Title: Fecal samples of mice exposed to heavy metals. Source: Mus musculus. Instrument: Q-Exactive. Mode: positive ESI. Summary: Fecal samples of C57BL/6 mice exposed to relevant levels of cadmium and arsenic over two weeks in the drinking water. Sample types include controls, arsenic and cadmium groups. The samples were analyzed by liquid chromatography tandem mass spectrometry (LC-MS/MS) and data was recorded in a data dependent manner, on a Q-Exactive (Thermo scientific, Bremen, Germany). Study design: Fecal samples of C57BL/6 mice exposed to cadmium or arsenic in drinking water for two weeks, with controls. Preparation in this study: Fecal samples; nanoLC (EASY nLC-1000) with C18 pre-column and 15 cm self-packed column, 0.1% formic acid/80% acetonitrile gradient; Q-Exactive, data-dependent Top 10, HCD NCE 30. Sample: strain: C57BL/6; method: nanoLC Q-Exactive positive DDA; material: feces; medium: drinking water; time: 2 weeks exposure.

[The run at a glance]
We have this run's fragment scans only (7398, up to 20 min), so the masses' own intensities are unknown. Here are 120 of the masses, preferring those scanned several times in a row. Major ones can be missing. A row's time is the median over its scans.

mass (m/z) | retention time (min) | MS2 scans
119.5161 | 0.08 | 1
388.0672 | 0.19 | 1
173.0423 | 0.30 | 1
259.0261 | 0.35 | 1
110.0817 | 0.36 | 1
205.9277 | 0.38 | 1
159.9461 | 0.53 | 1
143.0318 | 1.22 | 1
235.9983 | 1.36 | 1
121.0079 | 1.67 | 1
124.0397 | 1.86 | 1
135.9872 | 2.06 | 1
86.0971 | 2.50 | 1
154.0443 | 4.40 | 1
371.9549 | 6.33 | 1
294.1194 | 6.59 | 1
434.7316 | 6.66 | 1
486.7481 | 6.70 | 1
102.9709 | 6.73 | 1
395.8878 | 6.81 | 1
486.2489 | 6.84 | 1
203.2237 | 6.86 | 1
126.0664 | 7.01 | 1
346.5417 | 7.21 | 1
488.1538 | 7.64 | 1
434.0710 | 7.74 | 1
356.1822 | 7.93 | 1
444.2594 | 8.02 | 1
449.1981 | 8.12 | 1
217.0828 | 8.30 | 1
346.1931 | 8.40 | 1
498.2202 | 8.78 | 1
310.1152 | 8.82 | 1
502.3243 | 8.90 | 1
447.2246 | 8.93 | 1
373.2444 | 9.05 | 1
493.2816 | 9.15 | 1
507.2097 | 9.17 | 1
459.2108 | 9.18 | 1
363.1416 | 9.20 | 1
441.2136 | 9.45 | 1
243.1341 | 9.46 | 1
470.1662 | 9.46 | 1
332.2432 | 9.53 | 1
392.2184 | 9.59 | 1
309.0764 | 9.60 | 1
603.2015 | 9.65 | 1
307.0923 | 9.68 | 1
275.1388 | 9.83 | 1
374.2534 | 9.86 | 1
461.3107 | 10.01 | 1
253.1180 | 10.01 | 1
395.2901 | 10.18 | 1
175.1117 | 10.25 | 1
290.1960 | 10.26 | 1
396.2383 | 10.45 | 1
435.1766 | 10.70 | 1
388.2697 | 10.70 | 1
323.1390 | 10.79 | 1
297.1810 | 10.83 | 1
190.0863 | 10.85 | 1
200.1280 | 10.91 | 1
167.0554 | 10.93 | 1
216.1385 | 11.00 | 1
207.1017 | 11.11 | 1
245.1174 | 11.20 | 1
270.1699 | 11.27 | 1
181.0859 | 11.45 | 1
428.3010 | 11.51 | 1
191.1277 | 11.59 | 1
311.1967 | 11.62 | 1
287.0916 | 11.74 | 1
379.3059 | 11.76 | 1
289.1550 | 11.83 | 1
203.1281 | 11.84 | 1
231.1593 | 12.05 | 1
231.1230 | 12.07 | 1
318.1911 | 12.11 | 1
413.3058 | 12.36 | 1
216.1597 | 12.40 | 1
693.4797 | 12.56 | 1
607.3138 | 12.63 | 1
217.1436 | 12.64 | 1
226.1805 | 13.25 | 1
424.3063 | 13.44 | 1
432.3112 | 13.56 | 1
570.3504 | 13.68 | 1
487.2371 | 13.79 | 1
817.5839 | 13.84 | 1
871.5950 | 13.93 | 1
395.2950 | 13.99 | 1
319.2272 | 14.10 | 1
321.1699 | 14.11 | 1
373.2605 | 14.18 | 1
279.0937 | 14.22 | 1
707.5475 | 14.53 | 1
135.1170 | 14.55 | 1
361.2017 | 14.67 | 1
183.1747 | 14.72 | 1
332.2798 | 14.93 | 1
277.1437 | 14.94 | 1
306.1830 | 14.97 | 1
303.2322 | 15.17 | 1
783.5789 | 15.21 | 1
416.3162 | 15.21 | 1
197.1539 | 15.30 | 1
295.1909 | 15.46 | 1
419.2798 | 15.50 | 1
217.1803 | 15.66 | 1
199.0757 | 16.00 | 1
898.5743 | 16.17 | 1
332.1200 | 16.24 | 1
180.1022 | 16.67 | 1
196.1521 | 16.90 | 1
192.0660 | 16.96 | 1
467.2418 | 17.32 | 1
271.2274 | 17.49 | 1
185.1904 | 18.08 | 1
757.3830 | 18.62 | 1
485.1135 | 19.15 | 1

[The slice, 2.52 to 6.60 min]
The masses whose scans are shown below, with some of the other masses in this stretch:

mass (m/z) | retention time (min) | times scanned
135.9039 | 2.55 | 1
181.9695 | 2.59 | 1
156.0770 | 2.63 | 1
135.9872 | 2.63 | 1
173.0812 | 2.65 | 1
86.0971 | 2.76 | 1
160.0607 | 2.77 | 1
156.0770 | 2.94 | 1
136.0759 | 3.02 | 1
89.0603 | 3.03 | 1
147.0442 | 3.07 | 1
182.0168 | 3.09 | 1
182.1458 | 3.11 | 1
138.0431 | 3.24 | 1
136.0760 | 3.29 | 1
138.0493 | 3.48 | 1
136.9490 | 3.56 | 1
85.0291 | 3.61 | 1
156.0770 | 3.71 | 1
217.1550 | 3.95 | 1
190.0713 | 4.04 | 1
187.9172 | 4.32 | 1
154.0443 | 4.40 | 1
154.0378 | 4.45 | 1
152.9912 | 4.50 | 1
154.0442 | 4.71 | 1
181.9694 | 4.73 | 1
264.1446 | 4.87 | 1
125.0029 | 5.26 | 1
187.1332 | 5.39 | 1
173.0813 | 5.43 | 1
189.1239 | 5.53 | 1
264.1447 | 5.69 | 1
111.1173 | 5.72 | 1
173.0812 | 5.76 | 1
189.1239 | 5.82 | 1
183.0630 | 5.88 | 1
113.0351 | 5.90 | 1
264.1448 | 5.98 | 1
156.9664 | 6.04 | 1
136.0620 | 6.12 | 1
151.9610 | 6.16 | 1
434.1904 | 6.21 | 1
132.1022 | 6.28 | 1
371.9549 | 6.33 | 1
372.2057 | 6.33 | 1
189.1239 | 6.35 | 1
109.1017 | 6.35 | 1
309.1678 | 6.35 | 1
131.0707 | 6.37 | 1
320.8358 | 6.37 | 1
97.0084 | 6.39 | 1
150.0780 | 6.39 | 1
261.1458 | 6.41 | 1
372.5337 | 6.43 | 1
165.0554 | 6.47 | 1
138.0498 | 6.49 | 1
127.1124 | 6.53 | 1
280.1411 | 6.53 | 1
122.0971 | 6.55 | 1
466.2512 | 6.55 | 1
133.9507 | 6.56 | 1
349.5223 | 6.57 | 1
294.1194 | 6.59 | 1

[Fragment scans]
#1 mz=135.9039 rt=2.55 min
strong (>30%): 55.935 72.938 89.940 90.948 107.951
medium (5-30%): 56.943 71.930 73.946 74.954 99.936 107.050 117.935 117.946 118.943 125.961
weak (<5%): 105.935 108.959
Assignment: Likely inorganic or metal-containing ion. (p = 0.80)

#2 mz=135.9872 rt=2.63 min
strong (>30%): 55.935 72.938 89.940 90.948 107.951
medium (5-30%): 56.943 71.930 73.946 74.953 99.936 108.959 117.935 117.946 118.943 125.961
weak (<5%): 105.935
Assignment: Likely inorganic or metal-containing ion. (p = 0.80)

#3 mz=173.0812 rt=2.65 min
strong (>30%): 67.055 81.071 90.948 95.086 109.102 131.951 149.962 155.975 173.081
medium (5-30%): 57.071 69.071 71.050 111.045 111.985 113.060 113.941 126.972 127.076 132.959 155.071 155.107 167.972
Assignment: Composition C8H13O4+; not identified further. Possibly formed in the source.

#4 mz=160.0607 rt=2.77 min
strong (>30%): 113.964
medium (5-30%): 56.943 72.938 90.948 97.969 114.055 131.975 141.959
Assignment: Tentative composition C6H10NO4+. The call may need more than this one scan. Some main peaks are unassigned, so the spectrum may be mixed.

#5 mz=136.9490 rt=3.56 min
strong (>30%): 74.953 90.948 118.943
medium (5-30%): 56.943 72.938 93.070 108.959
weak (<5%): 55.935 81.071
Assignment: Likely inorganic or metal-containing ion. (p = 0.80)

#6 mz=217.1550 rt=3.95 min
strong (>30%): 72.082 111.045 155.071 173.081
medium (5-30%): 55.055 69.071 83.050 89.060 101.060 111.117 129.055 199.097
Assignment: Likely formula C10H20N2O3 ([M+H]+, ion C10H21N2O3+).

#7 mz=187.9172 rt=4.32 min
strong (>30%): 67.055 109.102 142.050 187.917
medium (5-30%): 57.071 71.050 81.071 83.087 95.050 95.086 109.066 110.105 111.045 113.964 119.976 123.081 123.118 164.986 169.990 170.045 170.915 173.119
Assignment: No confident match or formula.

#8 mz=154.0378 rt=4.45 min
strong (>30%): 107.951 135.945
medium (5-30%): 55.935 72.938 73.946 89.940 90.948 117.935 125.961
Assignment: Likely inorganic or metal-containing ion. (p = 0.80)

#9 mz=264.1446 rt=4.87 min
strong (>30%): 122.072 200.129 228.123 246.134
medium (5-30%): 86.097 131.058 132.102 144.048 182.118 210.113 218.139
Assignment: Likely formula C11H21NO6 ([M+H]+, ion C11H22NO6+). (p = 0.96).
Peak formulas, by exact mass: 86.097 C5H12N+ loss of C6H10O6; 132.102 C6H14NO2+ loss of C5H8O4; 182.118 C10H16NO2+; 200.129 C10H18NO3+ loss of CH2O2 + H2O; 210.113 C11H16NO3+ loss of 3 H2O; 218.139 C10H20NO4+ loss of CH2O2; 228.123 C11H18NO4+ loss of 2 H2O; 246.134 C11H20NO5+ loss of H2O
Possible structures for C11H21NO6 [M+H]+ (probability): CC(C)CC(NCC(=O)C(O)C(O)CO)C(=O)O 0.11; CC(C)CC(NCC1(O)OCC(O)C1O)C(=O)O (in silico) 0.06; not listed 0.83

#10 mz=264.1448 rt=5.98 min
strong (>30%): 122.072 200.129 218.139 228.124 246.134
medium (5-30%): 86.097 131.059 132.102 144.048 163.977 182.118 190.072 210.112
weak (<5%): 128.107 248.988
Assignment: Likely formula C11H21NO6 ([M+H]+, ion C11H22NO6+). (p = 0.95). Likely class: Carboxylic acids and derivatives.
Peak formulas, by exact mass: 86.097 C5H12N+ loss of C6H10O6; 128.107 C7H14NO+ loss of C4H8O5; 132.102 C6H14NO2+ loss of C5H8O4; 182.118 C10H16NO2+; 190.072 C7H12NO5+ loss of C4H10O; 200.129 C10H18NO3+ loss of CH2O2 + H2O; 210.112 C11H16NO3+ loss of 3 H2O; 218.139 C10H20NO4+ loss of CH2O2; 228.124 C11H18NO4+ loss of 2 H2O; 246.134 C11H20NO5+ loss of H2O
Possible structures for C11H21NO6 [M+H]+ (probability): CC(C)CC(NCC(=O)C(O)C(O)CO)C(=O)O 0.11; CC(C)CC(NCC1(O)OCC(O)C1O)C(=O)O (in silico) 0.06; not listed 0.83

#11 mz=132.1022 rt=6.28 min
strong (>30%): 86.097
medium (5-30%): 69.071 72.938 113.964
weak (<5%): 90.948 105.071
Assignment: [M+H]+ of C6H13NO2; a weak lead is Isoleucine, CCC(C)C(N)C(=O)O or something close to it. (p = 0.51). Likely class: Carboxylic acids and derivatives.
Peak formulas, by exact mass: 69.071 C5H9+ loss of CH5NO2; 86.097 C5H12N+ loss of CH2O2

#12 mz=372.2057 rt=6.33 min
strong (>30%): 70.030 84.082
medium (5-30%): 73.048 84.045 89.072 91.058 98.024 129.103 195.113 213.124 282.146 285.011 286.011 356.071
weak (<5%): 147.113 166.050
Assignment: Likely metal adduct ion. This scan alone may not settle the call. (p = 0.92)

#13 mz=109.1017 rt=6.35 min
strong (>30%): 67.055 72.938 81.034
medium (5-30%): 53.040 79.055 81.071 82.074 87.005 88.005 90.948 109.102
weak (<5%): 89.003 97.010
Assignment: Composition C8H13+; not identified further. Another ion of the same compound would help confirm this. Some main peaks are unassigned, so the spectrum may be mixed.

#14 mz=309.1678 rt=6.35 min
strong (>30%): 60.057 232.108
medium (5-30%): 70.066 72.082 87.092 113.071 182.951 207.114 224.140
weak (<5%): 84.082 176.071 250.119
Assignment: Tentative composition C15H26NaO5+. The call may need more than this one scan. (p = 0.69)

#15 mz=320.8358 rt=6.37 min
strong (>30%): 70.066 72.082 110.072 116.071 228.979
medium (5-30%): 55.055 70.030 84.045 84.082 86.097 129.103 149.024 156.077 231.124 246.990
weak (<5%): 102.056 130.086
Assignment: Low-mass fragments fit 116.071 C5H10NO2+, 110.072 C5H8N3+, 86.097 C5H12N+, 84.082 C5H10N+, 84.045 C4H6NO+, 72.082 C4H10N+, 70.066 C4H8N+, 70.030 C3H4NO+, 55.055 C4H7+.

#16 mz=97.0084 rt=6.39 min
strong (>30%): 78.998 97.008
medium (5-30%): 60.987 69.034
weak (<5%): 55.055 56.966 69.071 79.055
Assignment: Losses from the precursor: H2O to 78.998, 2 H2O to 60.987.

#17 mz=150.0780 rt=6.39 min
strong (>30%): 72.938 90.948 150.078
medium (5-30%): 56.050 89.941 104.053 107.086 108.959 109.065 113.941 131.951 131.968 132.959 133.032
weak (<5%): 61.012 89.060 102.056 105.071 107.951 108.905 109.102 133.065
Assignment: Low-mass fragments fit 109.065 C7H9O+, 105.071 C8H9+, 102.056 C4H8NO2+, 89.060 C4H9O2+, 56.050 C3H6N+.

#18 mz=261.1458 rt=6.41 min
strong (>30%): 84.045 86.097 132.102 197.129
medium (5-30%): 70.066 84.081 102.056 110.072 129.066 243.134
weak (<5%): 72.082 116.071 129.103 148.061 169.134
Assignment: Likely formula C11H20N2O5 ([M+H]+, ion C11H21N2O5+). (p = 0.95). Likely class: Carboxylic acids and derivatives.
Peak formulas, by exact mass: 70.066 C4H8N+ loss of C7H13NO5; 72.082 C4H10N+ loss of C7H11NO5; 84.045 C4H6NO+ loss of C7H15NO4; 84.081 C5H10N+ loss of C6H11NO5; 86.097 C5H12N+ loss of C6H9NO5; 102.056 C4H8NO2+ loss of C7H13NO3; 116.071 C5H10NO2+ loss of C6H11NO3; 129.066 C5H9N2O2+ loss of C6H12O3; 129.103 C6H13N2O+ loss of C5H8O4; 132.102 C6H14NO2+ loss of C5H7NO3; 148.061 C5H10NO4+ loss of C6H11NO; 169.134 C9H17N2O+ loss of C2H4O4; 197.129 C10H17N2O2+ loss of CH2O2 + H2O; 243.134 C11H19N2O4+ loss of H2O
Possible structures for C11H20N2O5 [M+H]+ (probability): Glu-Leu, CC(C)CC(NC(=O)C(N)CCC(=O)O)C(=O)O 0.50; glutamylisoleucine, CCC(C)C(NC(=O)C(N)CCC(=O)O)C(=O)O 0.04; not listed 0.46

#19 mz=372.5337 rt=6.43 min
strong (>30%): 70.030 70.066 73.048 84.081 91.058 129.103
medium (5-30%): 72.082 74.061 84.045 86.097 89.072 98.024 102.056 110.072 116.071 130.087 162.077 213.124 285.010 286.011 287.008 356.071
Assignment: Low-mass fragments fit 116.071 C5H10NO2+, 110.072 C5H8N3+, 102.056 C4H8NO2+, 98.024 C4H4NO2+, 89.072 C3H9N2O+, 86.097 C5H12N+, 84.081 C5H10N+, 84.045 C4H6NO+, 74.061 C3H8NO+, 72.082 C4H10N+, 70.066 C4H8N+, 70.030 C3H4NO+.

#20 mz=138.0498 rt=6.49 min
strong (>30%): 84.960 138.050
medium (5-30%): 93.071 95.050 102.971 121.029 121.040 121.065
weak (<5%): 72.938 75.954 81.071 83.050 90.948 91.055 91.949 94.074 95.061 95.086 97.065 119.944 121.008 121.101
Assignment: Low-mass fragments fit 93.071 C7H9+, 91.055 C7H7+.

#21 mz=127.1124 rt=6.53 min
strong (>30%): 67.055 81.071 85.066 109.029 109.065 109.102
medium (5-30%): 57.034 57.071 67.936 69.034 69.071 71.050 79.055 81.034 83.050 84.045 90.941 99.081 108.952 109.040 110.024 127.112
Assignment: Likely formula C8H14O ([M+H]+, ion C8H15O+). (p = 0.86).
Peak formulas, by exact mass: 57.034 C3H5O+ loss of C5H10; 57.071 C4H9+ loss of C4H6O; 67.055 C5H7+ loss of C3H8O; 69.034 C4H5O+ loss of C4H10; 69.071 C5H9+ loss of C3H6O; 71.050 C4H7O+ loss of C4H8; 79.055 C6H7+; 81.071 C6H9+ loss of C2H6O; 83.050 C5H7O+ loss of C3H8; 85.066 C5H9O+ loss of C3H6; 99.081 C6H11O+ loss of C2H4; 109.102 C8H13+ loss of H2O; 127.112 precursor

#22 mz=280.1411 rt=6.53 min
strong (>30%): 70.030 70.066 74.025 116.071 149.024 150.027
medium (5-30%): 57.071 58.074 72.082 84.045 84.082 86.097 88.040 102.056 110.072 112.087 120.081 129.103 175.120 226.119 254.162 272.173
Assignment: Low-mass fragments fit 129.103 C6H13N2O+, 120.081 C8H10N+, 116.071 C5H10NO2+, 112.087 C5H10N3+, 102.056 C4H8NO2+, 88.040 C3H6NO2+, 86.097 C5H12N+, 84.082 C5H10N+, 84.045 C4H6NO+, 74.025 C2H4NO2+, 72.082 C4H10N+, 70.066 C4H8N+, 70.030 C3H4NO+, 57.071 C4H9+. Candidate ion formulas, none certain: C12H18N5O3+, score 0.42.

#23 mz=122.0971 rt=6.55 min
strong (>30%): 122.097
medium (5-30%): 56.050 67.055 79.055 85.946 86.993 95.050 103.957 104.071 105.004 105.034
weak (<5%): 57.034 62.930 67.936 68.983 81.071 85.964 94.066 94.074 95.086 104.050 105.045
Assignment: Tentative composition C8H12N+. The call may need more than this one scan.

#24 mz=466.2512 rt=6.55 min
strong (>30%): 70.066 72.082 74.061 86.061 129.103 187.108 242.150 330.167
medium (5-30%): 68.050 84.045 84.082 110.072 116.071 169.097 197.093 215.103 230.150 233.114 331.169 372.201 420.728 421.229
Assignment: Low-mass fragments fit 116.071 C5H10NO2+, 110.072 C5H8N3+, 86.061 C4H8NO+, 84.082 C5H10N+, 84.045 C4H6NO+, 74.061 C3H8NO+, 72.082 C4H10N+, 70.066 C4H8N+, 68.050 C4H6N+. Candidate ion formulas, none certain: C18H36N5O9+, score 0.14.

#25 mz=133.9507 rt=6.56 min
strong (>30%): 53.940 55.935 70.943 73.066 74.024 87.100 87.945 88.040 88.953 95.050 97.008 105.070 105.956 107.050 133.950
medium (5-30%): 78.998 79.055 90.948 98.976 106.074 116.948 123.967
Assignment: Losses from the precursor: CO to 105.956, CH2O2 to 87.945.

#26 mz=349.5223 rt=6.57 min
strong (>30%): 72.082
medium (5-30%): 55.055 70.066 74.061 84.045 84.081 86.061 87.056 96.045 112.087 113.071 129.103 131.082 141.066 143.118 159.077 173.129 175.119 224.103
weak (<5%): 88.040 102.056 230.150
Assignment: Low-mass fragments fit 141.066 C6H9N2O2+, 131.082 C5H11N2O2+, 113.071 C5H9N2O+, 112.087 C5H10N3+, 96.045 C5H6NO+, 87.056 C3H7N2O+, 86.061 C4H8NO+, 84.081 C5H10N+, 84.045 C4H6NO+, 74.061 C3H8NO+, 72.082 C4H10N+, 70.066 C4H8N+, 55.055 C4H7+.

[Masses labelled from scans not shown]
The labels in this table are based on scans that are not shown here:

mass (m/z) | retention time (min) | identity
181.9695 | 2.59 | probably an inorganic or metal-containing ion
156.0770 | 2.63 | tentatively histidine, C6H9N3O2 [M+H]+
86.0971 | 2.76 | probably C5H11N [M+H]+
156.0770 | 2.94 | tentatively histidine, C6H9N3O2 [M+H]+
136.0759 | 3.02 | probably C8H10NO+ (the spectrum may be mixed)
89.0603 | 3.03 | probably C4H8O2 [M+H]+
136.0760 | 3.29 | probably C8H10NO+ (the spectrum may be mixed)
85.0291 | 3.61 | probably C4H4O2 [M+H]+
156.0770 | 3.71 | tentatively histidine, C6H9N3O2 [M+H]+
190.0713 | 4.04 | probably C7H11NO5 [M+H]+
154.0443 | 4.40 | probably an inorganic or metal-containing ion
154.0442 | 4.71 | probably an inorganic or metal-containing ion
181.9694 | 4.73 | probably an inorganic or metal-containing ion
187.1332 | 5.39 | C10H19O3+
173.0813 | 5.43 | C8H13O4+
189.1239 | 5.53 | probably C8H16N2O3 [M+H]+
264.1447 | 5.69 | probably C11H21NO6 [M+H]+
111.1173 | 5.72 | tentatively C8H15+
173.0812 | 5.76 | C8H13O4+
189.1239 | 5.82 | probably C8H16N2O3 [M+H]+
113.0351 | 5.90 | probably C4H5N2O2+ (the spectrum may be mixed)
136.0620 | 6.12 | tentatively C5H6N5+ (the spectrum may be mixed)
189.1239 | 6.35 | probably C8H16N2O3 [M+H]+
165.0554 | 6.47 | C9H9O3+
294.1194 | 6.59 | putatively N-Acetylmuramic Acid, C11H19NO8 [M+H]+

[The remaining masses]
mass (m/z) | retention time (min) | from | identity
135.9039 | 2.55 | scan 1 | probably an inorganic or metal-containing ion
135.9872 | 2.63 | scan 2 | probably an inorganic or metal-containing ion
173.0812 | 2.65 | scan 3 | probably C8H13O4+
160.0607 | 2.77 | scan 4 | tentatively C6H10NO4+ (the spectrum may be mixed)
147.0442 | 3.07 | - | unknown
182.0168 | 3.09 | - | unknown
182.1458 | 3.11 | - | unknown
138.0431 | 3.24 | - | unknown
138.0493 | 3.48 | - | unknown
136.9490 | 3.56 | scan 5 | probably an inorganic or metal-containing ion
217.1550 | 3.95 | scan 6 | probably C10H20N2O3 [M+H]+
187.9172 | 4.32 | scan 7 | unknown
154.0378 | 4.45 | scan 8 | probably an inorganic or metal-containing ion
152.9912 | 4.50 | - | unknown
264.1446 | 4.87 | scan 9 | probably C11H21NO6 [M+H]+
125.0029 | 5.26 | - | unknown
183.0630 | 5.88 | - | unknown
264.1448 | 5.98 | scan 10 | probably C11H21NO6 [M+H]+
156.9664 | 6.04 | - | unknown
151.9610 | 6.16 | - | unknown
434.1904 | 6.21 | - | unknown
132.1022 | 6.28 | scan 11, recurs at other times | tentatively Isoleucine or an isomer, C6H13NO2 [M+H]+ (perhaps background, or a peak's tail)
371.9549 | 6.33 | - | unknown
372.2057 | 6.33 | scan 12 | probably a metal adduct ion
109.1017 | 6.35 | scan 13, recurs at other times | probably C8H13+ (the spectrum may be mixed) (perhaps background, or a peak's tail)
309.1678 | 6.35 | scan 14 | tentatively C15H26NaO5+
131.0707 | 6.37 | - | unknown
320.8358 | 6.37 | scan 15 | unknown
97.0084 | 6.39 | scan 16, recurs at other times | unknown (perhaps background, or a peak's tail)
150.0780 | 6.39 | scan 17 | unknown
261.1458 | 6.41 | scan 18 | probably C11H20N2O5 [M+H]+
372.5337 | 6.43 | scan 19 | unknown
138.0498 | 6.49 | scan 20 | unknown
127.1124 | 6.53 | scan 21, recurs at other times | probably C8H14O [M+H]+ (perhaps background, or a peak's tail)
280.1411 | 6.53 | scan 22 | unknown
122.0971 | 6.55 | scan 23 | tentatively C8H12N+
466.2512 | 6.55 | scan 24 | unknown
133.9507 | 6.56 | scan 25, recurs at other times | unknown (perhaps background, or a peak's tail)
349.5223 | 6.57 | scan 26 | unknown